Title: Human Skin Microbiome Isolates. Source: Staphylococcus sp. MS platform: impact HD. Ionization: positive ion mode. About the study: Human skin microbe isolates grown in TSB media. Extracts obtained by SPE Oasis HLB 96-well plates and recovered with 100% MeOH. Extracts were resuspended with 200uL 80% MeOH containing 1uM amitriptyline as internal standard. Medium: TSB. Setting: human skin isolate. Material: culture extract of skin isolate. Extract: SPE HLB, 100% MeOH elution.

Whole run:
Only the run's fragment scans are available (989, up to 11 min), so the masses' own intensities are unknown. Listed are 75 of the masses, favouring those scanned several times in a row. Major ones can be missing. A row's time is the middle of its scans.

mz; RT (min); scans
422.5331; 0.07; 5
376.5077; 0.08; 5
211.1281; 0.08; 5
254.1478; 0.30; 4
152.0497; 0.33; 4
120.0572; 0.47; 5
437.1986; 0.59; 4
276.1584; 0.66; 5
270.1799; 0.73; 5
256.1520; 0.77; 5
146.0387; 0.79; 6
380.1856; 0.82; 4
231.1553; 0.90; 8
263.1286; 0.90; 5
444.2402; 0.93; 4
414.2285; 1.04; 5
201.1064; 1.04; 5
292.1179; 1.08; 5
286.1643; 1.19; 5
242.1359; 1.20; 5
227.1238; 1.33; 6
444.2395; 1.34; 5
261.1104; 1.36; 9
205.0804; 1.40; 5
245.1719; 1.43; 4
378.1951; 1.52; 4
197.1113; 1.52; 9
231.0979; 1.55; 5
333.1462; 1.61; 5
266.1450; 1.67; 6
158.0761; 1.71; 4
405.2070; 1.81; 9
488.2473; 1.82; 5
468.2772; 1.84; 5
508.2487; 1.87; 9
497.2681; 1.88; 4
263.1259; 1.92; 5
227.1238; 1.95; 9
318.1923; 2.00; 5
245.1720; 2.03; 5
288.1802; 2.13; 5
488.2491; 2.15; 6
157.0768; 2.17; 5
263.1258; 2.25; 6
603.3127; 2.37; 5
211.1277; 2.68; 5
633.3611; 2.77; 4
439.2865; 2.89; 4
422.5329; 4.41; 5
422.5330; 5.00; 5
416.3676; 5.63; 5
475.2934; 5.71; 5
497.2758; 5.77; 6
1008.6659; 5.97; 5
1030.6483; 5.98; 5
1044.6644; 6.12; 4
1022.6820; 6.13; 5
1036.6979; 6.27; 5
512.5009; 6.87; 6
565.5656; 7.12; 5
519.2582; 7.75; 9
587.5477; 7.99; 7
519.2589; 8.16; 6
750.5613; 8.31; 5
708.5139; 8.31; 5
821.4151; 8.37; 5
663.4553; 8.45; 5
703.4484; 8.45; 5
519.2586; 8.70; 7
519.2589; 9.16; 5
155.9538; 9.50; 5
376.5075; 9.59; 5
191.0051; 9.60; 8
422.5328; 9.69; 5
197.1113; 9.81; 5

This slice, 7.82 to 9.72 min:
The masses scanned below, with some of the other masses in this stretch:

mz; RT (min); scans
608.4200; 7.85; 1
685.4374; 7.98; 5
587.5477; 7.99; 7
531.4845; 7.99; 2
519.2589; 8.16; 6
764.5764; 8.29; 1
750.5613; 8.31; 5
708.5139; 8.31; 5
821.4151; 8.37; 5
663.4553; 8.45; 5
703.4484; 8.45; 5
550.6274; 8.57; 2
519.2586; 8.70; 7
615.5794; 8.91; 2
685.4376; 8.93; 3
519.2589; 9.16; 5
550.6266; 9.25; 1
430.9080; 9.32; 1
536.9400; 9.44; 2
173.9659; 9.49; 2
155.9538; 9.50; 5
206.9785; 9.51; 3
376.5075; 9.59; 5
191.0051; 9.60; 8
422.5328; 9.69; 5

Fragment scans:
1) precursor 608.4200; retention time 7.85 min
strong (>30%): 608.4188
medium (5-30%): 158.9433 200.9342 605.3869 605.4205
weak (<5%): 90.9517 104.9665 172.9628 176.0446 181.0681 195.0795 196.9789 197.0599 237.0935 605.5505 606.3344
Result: Tentative composition C31H64NO6P2+. A better scan would help confirm this.

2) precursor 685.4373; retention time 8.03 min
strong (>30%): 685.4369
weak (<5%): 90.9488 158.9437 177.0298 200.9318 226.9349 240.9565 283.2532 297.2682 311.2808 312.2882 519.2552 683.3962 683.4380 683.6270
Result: The ion is C42H63NaO4P+. Another ion of the same compound would help confirm this.

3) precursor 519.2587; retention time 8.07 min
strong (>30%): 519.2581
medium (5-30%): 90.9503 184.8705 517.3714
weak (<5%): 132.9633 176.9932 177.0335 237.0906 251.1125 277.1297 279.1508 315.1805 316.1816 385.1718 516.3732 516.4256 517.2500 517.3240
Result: Tentative composition C27H34F3N4O3+. A better scan would help confirm this.

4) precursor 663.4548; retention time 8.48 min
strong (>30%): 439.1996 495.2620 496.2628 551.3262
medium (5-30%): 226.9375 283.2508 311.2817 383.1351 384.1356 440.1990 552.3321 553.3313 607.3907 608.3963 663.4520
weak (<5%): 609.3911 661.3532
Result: The ion is C42H64O4P+. A better scan would help confirm this.

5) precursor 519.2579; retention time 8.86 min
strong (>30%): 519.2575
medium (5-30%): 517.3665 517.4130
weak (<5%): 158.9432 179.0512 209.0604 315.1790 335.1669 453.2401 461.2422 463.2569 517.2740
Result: Tentative composition C27H34F3N4O3+. A better scan would help confirm this.

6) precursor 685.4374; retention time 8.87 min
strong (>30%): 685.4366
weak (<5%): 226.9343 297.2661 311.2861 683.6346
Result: The ion is C42H63NaO4P+. Another ion of the same compound would help confirm this.

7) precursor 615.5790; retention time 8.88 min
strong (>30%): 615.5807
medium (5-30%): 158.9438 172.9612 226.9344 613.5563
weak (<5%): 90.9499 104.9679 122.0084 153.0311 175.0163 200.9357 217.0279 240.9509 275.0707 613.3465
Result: Likely inorganic or metal-containing ion. (p = 0.80)

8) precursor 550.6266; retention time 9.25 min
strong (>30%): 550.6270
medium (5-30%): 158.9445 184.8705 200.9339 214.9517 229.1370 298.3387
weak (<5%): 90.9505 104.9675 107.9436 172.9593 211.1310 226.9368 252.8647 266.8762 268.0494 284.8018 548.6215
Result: Likely inorganic or metal-containing ion. (p = 0.80)

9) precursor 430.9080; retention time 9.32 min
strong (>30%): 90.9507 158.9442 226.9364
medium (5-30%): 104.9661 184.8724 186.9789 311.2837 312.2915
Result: Likely inorganic or metal-containing ion. (p = 0.80)

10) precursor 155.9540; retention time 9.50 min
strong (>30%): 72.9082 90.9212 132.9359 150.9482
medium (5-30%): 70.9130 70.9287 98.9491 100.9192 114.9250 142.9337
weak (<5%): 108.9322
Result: Likely inorganic or metal-containing ion. (p = 0.80)

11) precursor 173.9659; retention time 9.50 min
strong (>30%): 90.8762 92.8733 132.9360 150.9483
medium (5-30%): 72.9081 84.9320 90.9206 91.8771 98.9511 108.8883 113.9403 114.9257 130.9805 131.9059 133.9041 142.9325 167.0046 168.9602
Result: Likely inorganic or metal-containing ion. (p = 0.80)

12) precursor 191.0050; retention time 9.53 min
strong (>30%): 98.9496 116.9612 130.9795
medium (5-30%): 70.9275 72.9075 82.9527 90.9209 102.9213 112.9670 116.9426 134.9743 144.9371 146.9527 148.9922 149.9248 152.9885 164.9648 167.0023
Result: Likely inorganic or metal-containing ion. (p = 0.80)

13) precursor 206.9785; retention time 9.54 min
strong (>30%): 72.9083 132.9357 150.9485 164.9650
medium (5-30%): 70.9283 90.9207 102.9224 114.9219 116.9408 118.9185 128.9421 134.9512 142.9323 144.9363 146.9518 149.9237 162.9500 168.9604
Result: Likely inorganic or metal-containing ion. (p = 0.80)

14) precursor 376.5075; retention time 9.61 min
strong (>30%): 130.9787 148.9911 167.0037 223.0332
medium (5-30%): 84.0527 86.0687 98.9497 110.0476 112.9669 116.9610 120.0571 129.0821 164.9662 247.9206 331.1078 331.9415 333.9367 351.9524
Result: Likely inorganic or metal-containing ion. (p = 0.80)

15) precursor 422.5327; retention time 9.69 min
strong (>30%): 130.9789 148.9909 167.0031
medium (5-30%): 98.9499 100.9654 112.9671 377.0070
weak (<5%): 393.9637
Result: Likely inorganic or metal-containing ion. (p = 0.80)

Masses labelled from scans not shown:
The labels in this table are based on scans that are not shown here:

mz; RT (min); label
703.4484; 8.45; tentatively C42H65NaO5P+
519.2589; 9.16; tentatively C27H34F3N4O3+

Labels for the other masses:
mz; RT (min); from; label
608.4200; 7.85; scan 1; tentatively C31H64NO6P2+
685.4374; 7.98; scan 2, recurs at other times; probably C42H63NaO4P+ (perhaps background, or a peak's tail)
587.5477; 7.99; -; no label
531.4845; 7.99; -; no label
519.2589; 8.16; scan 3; tentatively C27H34F3N4O3+
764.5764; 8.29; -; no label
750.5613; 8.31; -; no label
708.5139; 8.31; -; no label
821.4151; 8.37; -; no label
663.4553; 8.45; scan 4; probably C42H64O4P+
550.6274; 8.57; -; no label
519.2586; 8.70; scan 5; tentatively C27H34F3N4O3+
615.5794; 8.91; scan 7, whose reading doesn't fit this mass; no label
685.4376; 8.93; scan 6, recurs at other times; probably C42H63NaO4P+ (perhaps background, or a peak's tail)
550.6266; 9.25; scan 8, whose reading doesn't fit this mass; no label
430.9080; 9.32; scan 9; probably an inorganic or metal-containing ion
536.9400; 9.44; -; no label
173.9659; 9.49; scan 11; probably an inorganic or metal-containing ion
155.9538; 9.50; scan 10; probably an inorganic or metal-containing ion
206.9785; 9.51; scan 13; probably an inorganic or metal-containing ion
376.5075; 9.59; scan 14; probably an inorganic or metal-containing ion
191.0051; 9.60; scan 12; probably an inorganic or metal-containing ion
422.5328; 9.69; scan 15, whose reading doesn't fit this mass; no label